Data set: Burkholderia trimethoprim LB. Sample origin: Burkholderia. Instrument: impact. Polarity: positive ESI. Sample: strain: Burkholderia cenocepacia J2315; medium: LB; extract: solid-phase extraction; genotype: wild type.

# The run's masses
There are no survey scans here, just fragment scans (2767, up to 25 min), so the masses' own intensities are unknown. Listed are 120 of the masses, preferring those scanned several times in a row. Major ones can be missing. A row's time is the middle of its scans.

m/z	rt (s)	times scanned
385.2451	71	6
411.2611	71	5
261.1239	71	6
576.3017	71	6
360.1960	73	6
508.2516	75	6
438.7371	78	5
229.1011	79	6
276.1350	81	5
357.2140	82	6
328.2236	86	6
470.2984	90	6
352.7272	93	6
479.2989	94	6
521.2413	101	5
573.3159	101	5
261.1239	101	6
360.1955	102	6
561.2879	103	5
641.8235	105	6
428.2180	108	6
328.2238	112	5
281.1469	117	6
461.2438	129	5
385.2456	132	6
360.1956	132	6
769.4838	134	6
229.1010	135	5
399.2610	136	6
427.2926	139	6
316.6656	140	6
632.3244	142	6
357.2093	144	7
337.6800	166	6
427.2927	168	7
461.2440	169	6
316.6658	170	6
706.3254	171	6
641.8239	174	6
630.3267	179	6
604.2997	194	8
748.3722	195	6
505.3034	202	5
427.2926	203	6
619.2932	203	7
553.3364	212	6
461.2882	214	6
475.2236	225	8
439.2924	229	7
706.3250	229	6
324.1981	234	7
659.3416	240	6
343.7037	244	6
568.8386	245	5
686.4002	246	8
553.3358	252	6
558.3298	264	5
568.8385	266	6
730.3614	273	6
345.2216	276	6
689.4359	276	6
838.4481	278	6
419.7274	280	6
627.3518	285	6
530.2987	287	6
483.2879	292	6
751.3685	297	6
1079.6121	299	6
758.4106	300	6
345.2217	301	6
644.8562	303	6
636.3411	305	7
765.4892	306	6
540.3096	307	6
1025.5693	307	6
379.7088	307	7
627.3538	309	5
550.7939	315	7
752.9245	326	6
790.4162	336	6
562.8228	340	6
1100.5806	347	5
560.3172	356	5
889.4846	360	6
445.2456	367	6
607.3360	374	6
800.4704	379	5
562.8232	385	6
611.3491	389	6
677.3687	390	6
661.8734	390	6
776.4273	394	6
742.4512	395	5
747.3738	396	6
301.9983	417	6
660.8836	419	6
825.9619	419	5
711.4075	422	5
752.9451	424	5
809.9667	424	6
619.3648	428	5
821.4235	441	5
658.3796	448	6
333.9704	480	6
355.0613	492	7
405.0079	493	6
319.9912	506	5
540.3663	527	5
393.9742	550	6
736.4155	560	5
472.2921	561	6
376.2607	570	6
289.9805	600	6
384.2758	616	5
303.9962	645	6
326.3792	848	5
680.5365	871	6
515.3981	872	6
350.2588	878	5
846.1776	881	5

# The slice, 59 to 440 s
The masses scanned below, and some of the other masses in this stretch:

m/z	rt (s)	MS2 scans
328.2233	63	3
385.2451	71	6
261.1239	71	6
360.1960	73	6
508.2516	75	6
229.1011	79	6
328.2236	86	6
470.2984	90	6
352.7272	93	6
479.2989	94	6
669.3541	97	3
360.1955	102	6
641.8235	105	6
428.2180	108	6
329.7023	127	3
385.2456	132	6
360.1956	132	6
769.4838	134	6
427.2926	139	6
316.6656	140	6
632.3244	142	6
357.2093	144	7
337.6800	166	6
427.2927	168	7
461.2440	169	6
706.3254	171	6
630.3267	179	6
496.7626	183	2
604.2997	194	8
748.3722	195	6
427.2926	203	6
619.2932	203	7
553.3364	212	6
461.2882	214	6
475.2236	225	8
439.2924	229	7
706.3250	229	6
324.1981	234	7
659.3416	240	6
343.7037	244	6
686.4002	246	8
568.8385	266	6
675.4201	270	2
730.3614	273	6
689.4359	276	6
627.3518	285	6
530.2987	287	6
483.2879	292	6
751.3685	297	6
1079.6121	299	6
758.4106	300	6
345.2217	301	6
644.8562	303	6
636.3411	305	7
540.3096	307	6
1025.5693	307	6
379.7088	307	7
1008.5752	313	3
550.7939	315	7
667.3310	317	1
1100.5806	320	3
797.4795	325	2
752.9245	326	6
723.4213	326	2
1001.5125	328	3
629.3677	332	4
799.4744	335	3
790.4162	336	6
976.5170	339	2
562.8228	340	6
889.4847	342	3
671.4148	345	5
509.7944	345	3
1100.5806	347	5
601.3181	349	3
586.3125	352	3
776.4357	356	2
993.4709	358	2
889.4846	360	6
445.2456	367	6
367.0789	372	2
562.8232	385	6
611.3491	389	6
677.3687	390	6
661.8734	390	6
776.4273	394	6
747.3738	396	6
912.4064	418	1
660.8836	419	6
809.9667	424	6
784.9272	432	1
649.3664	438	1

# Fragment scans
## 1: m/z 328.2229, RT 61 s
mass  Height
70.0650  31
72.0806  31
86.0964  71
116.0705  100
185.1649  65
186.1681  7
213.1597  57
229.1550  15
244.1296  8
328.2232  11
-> C16H30N3O4+; most likely C16H29N3O4 as [M+H]+. No structure assigned. (p = 0.99).
Peak formulas, by exact mass: 70.0650 C4H8N+ | 72.0806 C4H10N+ | 86.0964 C5H12N+ | 116.0705 C5H10NO2+ | 185.1649 C10H21N2O+ | 213.1597 C11H21N2O2+ | 229.1550 C11H21N2O3+ (C5H9NO lost) | 244.1296 C10H18N3O4+ (C6H12 lost) | 328.2232 C16H30N3O4+ precursor
Chance of each structure for C16H29N3O4 [M+H]+: Ile-Val-Pro, CCC(C)C(N)C(=O)NC(C(=O)N1CCCC1C(=O)O)C(C)C: 10% | Val-Ile-Pro, CCC(C)C(NC(=O)C(N)C(C)C)C(=O)N1CCCC1C(=O)O: 8% | Leu-Val-Pro, CC(C)CC(N)C(=O)NC(C(=O)N1CCCC1C(=O)O)C(C)C: 6% | Val-Leu-Pro, CC(C)CC(NC(=O)C(N)C(C)C)C(=O)N1CCCC1C(=O)O: 4% | other: 72%

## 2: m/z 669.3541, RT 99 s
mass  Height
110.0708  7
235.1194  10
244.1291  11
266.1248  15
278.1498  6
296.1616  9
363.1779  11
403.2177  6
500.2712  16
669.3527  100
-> Small ions: 110.0708 C5H8N3+. Formula: undetermined. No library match.

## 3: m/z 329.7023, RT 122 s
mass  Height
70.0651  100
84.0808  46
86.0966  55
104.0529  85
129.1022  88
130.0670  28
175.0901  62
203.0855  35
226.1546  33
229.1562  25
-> Small ions: 129.1022 C6H13N2O+, 86.0966 C5H12N+, 84.0808 C5H10N+, 70.0651 C4H8N+. Formula: undetermined. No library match.

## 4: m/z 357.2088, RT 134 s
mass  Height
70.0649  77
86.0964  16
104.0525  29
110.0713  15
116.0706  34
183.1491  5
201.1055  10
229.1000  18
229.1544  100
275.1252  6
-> Small ions: 116.0706 C5H10NO2+, 110.0713 C5H8N3+, 86.0964 C5H12N+, 70.0649 C4H8N+. Formula: undetermined. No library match.

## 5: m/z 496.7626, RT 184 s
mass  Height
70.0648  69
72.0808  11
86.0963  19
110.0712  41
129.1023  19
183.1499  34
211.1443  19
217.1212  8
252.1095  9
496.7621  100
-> Small ions: 129.1023 C6H13N2O+, 110.0712 C5H8N3+, 86.0963 C5H12N+, 72.0808 C4H10N+, 70.0648 C4H8N+. Formula: undetermined. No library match.

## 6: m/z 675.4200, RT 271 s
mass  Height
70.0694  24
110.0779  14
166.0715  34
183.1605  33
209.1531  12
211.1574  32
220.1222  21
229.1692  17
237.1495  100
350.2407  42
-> C33H55N8O7+; most likely C33H54N8O7 as [M+H]+. No structure assigned. This scan alone may not settle the call. (p = 0.87).
Peak formulas, by exact mass: 183.1605 C9H19N4+ | 209.1531 C13H21O2+ | 229.1692 C15H21N2+

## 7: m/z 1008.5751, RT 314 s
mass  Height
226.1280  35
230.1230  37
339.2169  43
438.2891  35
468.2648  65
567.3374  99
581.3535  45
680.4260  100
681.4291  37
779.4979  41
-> [M+H]+ of C46H77N11O14; a weak lead is CCC(C)C(NC(=O)C(CCC(=O)O)NC(=O)C(CC(C)C)NC(=O)C(CCC(N)=O)NC(=O)C1CCCN1C(=O)C(N)C(C)C)C(=O)NC(C(=O)N1CCCC1C(=O)NC(CC(N)=O)C(=O)O)C(C)C or something close to it. This scan alone may not settle the call. (p = 0.51).
Peak formulas, by exact mass: 226.1280 C8H20NO6+ | 438.2891 C30H36N3+
Chance of each structure for C46H77N11O14 [M+H]+: CCC(C)C(NC(=O)C(CCC(=O)O)NC(=O)C(CC(C)C)NC(=O)C(CCC(N)=O)NC(=O)C1CCCN1C(=O)C(N)C(C)C)C(=O)NC(C(=O)N1CCCC1C(=O)NC(CC(N)=O)C(=O)O)C(C)C: 19% | other: 81%

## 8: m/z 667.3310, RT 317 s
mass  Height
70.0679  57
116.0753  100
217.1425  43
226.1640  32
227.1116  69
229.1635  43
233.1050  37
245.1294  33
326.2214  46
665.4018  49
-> Best ion formula, uncertain: C30H47N6O11+. The call may need more than this one scan.

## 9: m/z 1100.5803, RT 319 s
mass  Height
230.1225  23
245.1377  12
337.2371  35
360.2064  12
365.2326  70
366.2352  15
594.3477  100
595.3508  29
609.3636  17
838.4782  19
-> C55H78N11O13+; most likely C55H77N11O13 as [M+H]+. No structure assigned. This scan alone may not settle the call. (p = 0.85).
Peak formulas, by exact mass: 245.1377 C12H21O5+ | 360.2064 C23H26N3O+
Chance of each structure for C55H77N11O13 [M+H]+: CCC(C)C(NC(=O)C1CCCN1C(=O)CNC(=O)C1CCCN1C(=O)C(Cc1ccccc1)NC(=O)C1CCCN1C(=O)C(Cc1ccc(O)cc1)NC(=O)C(N)C(C)C)C(=O)N1CCCC1C(=O)NC(CC(N)=O)C(=O)O: 47% | other: 53%

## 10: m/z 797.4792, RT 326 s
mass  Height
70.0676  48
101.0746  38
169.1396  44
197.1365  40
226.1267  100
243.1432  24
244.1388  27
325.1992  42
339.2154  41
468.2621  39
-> C37H65N8O11+; most likely C37H64N8O11 as [M+H]+. No structure assigned. This scan alone may not settle the call. (p = 0.76).
Peak formulas, by exact mass: 243.1432 C8H17N7O2+• | 339.2154 C19H31O5+ | 468.2621 C27H36N2O5+•

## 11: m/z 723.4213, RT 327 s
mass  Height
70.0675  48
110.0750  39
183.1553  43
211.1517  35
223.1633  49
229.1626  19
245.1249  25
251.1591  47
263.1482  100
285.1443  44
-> C37H55N8O7+; most likely C37H54N8O7 as [M+H]+. No structure assigned. This scan alone may not settle the call. (p = 0.87).
Peak formulas, by exact mass: 251.1591 C10H23N2O5+ | 263.1482 C12H23O6+ | 285.1443 C13H21N2O5+

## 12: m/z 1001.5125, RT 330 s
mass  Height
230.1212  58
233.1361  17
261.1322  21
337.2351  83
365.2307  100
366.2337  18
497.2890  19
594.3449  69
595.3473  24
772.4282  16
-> C50H69N10O12+; most likely C50H68N10O12 as [M+H]+. No structure assigned. (p = 0.88). Likely class: Carboxylic acids and derivatives. This scan alone may not settle the call.
Peak formulas, by exact mass: 233.1361 C7H17N6O3+ | 337.2351 C16H29N6O2+
Chance of each structure for C50H68N10O12 [M+H]+: CCC(C)C(NC(=O)C1CCCN1C(=O)CNC(=O)C1CCCN1C(=O)C(Cc1ccccc1)NC(=O)C1CCCN1C(=O)C(N)Cc1ccc(O)cc1)C(=O)N1CCCC1C(=O)NC(CC(N)=O)C(=O)O: 31% | other: 69%

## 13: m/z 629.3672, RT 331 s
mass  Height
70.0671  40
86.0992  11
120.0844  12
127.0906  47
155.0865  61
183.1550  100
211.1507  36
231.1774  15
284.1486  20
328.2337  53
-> Ion formula C32H49N6O7+; adduct and structure open. This scan alone may not settle the call.

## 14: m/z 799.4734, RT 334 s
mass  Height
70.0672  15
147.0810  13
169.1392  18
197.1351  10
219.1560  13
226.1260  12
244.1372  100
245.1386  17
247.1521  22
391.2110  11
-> C40H63N8O9+; most likely C40H62N8O9 as [M+H]+. No structure assigned. This scan alone may not settle the call. (p = 0.80).
Peak formulas, by exact mass: 147.0810 C10H11O+ | 219.1560 C7H19N6O2+

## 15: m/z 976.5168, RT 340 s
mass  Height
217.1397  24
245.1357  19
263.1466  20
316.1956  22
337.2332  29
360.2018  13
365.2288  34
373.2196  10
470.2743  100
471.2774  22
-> C49H70N9O12+; most likely C49H69N9O12 as [M+H]+. No structure assigned. This scan alone may not settle the call. (p = 0.75).
Peak formulas, by exact mass: 217.1397 C7H17N6O2+ | 245.1357 C8H17N6O3+ | 263.1466 C8H19N6O4+ | 316.1956 C11H24N8O3+• | 373.2196 C15H29N6O5+

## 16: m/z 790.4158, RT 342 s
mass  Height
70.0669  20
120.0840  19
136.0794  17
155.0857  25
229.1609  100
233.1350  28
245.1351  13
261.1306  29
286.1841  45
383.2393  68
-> Ion formula C41H56N7O9+; adduct and structure open. This scan alone may not settle the call. (p = 0.91).
Peak formulas, by exact mass: 155.0857 C12H11+ | 233.1350 C7H17N6O3+ | 245.1351 C8H17N6O3+ | 261.1306 C8H17N6O4+ | 286.1841 C7H24N7O5+

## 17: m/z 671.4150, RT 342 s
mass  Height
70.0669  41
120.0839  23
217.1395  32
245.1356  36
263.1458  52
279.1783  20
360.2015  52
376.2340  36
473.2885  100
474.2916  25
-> C35H55N6O7+; most likely C35H54N6O7 as [M+H]+. No structure assigned. This scan alone may not settle the call. (p = 0.87).
Peak formulas, by exact mass: 245.1356 C8H17N6O3+ | 263.1458 C8H19N6O4+
Chance of each structure for C35H54N6O7 [M+H]+: CC(C)CC(NC(=O)C(Cc1ccccc1)NC(=O)C1CCCN1C(=O)C1CCCN1C(=O)C(NC(=O)C(N)C(C)C)C(C)C)C(=O)O: 46% | CCC(C)C(NC(=O)C(Cc1ccccc1)NC(=O)C1CCCN1C(=O)C1CCCN1C(=O)C(NC(=O)C(N)C(C)C)C(C)C)C(=O)O (in silico): 4% | other: 50%

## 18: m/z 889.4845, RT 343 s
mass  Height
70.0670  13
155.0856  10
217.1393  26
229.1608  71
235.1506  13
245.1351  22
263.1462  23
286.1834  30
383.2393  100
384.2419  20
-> C46H65N8O10+; most likely C46H64N8O10 as [M+H]+. No structure assigned. This scan alone may not settle the call. (p = 0.90).
Peak formulas, by exact mass: 155.0856 C12H11+ | 235.1506 C7H19N6O3+ | 245.1351 C8H17N6O3+ | 263.1462 C8H19N6O4+ | 286.1834 C7H24N7O5+
Chance of each structure for C46H64N8O10 [M+H]+: CCC(C)C(NC(=O)C1CCCN1C(=O)CNC(=O)C1CCCN1C(=O)C(Cc1ccccc1)NC(=O)C1CCCN1C(=O)C(Cc1ccc(O)cc1)NC(=O)C(N)C(C)C)C(=O)O: 31% | other: 69%

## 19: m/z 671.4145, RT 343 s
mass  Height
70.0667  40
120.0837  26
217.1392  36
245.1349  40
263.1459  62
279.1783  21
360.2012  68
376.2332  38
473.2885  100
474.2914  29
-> C35H55N6O7+; most likely C35H54N6O7 as [M+H]+. No structure assigned. (p = 0.88). Likely class: Polypeptides. This scan alone may not settle the call.
Peak formulas, by exact mass: 245.1349 C8H17N6O3+ | 263.1459 C8H19N6O4+ | 360.2012 C17H30NO7+
Chance of each structure for C35H54N6O7 [M+H]+: CC(C)CC(NC(=O)C(Cc1ccccc1)NC(=O)C1CCCN1C(=O)C1CCCN1C(=O)C(NC(=O)C(N)C(C)C)C(C)C)C(=O)O: 46% | CCC(C)C(NC(=O)C(Cc1ccccc1)NC(=O)C1CCCN1C(=O)C1CCCN1C(=O)C(NC(=O)C(N)C(C)C)C(C)C)C(=O)O (in silico): 4% | other: 50%

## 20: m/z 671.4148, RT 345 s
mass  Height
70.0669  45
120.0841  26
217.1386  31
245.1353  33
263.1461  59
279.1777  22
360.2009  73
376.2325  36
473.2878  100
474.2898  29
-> [M+H]+ of C35H54N6O7; a weak lead is CC(C)CC(NC(=O)C(Cc1ccccc1)NC(=O)C1CCCN1C(=O)C1CCCN1C(=O)C(NC(=O)C(N)C(C)C)C(C)C)C(=O)O or something close to it. This scan alone may not settle the call. (p = 0.51).
Peak formulas, by exact mass: 245.1353 C8H17N6O3+ | 263.1461 C8H19N6O4+ | 279.1777 C9H23N6O4+ | 360.2009 C17H30NO7+ | 376.2325 C18H34NO7+

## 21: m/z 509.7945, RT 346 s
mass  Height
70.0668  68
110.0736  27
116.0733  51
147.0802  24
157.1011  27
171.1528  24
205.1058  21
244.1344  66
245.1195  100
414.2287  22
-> Small ions: 157.1011 C12H13+. Formula: undetermined. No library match.

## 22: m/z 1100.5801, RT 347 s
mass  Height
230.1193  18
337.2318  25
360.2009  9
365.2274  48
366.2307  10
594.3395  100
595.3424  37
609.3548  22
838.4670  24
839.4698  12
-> C55H78N11O13+; most likely C55H77N11O13 as [M+H]+. No structure assigned. This scan alone may not settle the call. (p = 0.75).
Peak formulas, by exact mass: 360.2009 C17H30NO7+

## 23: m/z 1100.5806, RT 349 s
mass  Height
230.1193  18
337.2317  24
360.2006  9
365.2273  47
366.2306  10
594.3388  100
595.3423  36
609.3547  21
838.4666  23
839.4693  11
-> C55H78N11O13+; most likely C55H77N11O13 as [M+H]+. No structure assigned. This scan alone may not settle the call. (p = 0.75).
Peak formulas, by exact mass: 360.2006 C17H30NO7+

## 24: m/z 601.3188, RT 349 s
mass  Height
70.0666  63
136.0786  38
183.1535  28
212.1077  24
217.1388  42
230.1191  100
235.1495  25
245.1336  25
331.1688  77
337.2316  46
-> Formula: undetermined. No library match.

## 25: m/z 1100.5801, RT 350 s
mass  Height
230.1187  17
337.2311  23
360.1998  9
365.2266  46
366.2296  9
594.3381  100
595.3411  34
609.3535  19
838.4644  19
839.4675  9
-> Best ion formula, uncertain: C55H78N11O13+. This scan alone may not settle the call.

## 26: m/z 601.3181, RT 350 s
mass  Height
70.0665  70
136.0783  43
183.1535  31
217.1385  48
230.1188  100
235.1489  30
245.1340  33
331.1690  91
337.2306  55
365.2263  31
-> Formula: undetermined. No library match.

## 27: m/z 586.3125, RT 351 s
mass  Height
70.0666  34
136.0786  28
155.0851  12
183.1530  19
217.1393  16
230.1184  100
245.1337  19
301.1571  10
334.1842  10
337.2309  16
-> Small ions: 155.0851 C12H11+. Formula: undetermined. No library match.

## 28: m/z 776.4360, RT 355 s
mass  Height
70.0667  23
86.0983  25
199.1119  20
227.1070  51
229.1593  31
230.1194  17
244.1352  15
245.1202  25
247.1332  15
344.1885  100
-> C39H59N7NaO8+; most likely C39H59N7O8 as [M+Na]+. No structure assigned. Another ion of the same compound would help confirm this. (p = 0.73).
Peak formulas, by exact mass: 199.1119 C14H15O+ | 227.1070 C15H15O2+ | 229.1593 C16H21O+ | 247.1332 C15H19O3+ | 344.1885 C9H26N7O7+

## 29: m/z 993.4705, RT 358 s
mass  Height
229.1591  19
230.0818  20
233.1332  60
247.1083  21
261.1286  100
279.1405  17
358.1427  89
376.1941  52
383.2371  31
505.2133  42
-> Best ion formula, uncertain: C47H65N10O14+. (p = 0.56).
Peak formulas, by exact mass: 229.1591 C16H21O+ | 230.0818 C13H12NO3+ | 233.1332 C18H17+ | 247.1083 C13H15N2O3+ | 279.1405 C8H19N6O5+ | 376.1941 C13H26N7O6+

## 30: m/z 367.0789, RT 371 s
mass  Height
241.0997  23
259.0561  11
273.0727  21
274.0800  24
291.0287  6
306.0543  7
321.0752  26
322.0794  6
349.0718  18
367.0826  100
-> Formula: undetermined. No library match.

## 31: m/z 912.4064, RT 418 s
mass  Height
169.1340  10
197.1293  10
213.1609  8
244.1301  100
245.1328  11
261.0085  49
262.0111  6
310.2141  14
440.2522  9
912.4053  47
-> Small ions: 169.1340 C9H17N2O+. Formula: undetermined. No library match.

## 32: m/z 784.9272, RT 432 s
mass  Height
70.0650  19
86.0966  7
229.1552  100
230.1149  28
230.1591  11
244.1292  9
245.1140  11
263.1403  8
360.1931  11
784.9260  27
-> Small ions: 86.0966 C5H12N+, 70.0650 C4H8N+. Formula: undetermined. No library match.

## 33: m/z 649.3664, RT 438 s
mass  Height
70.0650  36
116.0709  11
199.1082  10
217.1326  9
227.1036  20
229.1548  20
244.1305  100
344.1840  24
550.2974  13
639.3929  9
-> Small ions: 116.0709 C5H10NO2+, 70.0650 C4H8N+. Formula: undetermined. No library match.

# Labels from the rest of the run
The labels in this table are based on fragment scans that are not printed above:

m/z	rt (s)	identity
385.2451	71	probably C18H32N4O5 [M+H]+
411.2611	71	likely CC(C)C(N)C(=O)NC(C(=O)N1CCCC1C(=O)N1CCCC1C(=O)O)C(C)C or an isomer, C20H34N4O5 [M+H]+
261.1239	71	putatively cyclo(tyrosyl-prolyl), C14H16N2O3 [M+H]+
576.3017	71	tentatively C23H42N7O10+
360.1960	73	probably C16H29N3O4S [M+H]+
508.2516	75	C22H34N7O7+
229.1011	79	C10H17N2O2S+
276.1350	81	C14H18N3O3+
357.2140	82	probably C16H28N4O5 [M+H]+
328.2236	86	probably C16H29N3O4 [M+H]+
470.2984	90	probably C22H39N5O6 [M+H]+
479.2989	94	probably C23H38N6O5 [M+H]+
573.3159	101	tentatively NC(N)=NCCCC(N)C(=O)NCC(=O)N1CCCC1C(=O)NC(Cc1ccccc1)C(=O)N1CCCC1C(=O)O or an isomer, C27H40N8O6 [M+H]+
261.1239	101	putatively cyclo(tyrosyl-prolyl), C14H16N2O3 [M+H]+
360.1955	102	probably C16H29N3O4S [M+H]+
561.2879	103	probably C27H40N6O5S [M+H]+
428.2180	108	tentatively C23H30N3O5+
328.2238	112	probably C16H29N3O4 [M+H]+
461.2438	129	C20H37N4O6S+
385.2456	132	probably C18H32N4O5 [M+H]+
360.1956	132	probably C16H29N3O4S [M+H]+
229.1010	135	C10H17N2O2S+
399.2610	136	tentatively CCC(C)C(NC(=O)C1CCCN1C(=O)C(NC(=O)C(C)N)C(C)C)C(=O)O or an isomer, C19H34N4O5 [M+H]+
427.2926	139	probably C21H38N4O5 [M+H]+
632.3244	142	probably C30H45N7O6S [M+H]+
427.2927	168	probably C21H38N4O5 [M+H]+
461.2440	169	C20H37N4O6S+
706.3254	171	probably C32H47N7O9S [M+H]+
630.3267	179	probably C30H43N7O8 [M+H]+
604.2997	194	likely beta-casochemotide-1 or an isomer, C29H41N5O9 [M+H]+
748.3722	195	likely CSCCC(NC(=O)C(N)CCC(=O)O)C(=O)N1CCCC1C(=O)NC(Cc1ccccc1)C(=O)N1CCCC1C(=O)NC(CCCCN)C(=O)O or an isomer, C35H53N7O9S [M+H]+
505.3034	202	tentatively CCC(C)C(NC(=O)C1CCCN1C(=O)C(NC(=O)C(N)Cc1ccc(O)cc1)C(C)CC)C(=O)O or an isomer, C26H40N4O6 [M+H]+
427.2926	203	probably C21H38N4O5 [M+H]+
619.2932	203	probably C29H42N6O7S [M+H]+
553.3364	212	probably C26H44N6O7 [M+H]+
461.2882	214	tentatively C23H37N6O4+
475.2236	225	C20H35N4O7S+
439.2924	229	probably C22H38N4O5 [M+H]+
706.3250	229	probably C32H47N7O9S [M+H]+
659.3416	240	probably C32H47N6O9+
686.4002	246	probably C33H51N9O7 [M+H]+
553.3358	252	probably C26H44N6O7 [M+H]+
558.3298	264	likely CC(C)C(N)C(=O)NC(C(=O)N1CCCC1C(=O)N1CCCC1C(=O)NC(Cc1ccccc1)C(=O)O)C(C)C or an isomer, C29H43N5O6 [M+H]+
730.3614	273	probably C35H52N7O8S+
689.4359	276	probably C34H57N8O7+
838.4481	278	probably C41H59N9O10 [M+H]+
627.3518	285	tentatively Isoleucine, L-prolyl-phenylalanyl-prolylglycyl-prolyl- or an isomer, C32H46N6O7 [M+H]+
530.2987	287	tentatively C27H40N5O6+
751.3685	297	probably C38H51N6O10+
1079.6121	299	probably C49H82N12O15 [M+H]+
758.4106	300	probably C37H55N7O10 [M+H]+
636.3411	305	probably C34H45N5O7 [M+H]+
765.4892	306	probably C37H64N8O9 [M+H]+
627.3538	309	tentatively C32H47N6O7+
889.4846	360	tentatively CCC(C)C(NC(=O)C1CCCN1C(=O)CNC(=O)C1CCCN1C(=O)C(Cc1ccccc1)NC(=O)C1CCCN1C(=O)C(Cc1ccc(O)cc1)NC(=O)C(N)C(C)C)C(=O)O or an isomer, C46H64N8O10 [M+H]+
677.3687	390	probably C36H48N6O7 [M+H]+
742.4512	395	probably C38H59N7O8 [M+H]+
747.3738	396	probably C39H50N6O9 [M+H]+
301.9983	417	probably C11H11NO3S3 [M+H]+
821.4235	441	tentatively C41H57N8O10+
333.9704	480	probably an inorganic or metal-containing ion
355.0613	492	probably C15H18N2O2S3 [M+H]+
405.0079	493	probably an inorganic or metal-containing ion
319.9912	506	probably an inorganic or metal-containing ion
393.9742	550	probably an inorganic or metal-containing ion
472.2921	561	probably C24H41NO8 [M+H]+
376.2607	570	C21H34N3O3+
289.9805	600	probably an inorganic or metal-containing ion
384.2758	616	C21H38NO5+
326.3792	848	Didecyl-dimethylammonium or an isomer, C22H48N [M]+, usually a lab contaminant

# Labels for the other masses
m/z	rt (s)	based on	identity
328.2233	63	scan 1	probably C16H29N3O4 [M+H]+
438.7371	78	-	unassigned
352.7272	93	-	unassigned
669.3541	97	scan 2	unassigned
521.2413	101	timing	probably [2M+H]+ of the molecule that gives 261.1239 (putatively cyclo(tyrosyl-prolyl))
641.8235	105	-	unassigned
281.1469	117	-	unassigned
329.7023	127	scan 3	unassigned
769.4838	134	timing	probably [2M+H]+ of the molecule that gives 385.2456 (C18H32N4O5)
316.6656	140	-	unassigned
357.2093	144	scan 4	unassigned
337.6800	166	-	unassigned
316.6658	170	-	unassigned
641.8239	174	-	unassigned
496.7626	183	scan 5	unassigned
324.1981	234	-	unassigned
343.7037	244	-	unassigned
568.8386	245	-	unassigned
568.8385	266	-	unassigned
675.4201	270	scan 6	probably C33H54N8O7 [M+H]+
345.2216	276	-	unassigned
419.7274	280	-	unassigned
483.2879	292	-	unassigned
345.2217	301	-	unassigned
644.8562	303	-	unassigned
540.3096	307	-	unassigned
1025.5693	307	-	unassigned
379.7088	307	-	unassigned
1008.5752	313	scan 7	tentatively CCC(C)C(NC(=O)C(CCC(=O)O)NC(=O)C(CC(C)C)NC(=O)C(CCC(N)=O)NC(=O)C1CCCN1C(=O)C(N)C(C)C)C(=O)NC(C(=O)N1CCCC1C(=O)NC(CC(N)=O)C(=O)O)C(C)C or an isomer, C46H77N11O14 [M+H]+
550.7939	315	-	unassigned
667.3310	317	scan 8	tentatively C30H47N6O11+
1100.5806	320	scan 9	probably C55H77N11O13 [M+H]+
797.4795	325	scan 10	probably C37H64N8O11 [M+H]+
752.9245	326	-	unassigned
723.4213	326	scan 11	probably C37H54N8O7 [M+H]+
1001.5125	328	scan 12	probably C50H68N10O12 [M+H]+
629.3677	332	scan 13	probably C32H49N6O7+
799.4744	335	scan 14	probably C40H62N8O9 [M+H]+
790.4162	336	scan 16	probably C41H56N7O9+
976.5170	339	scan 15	probably C49H69N9O12 [M+H]+
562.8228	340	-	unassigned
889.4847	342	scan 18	probably C46H64N8O10 [M+H]+
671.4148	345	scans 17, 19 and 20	tentatively CC(C)CC(NC(=O)C(Cc1ccccc1)NC(=O)C1CCCN1C(=O)C1CCCN1C(=O)C(NC(=O)C(N)C(C)C)C(C)C)C(=O)O or an isomer, C35H54N6O7 [M+H]+
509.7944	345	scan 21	unassigned
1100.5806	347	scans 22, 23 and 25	probably C55H77N11O13 [M+H]+
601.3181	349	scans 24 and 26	unassigned
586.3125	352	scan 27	unassigned
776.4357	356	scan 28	probably C39H59N7O8 [M+Na]+
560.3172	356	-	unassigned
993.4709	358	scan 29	tentatively C47H65N10O14+
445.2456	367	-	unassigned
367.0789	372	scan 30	unassigned
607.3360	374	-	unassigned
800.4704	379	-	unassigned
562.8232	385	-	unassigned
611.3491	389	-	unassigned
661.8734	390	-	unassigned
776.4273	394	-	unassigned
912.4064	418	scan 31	unassigned
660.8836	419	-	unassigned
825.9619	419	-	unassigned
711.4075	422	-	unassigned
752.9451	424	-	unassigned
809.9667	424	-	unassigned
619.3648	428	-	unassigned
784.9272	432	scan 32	unassigned
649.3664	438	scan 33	unassigned
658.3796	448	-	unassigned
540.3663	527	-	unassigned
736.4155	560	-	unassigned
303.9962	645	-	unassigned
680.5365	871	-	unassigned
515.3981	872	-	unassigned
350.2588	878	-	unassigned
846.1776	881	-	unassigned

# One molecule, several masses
- At 101 s, 2 masses probably come from one molecule, putatively cyclo(tyrosyl-prolyl) (C14H16N2O3): 261.1239 [M+H]+ and 521.2413 [2M+H]+.
- At 132 s, 2 masses probably come from one molecule, C18H32N4O5: 385.2456 [M+H]+ and 769.4838 [2M+H]+.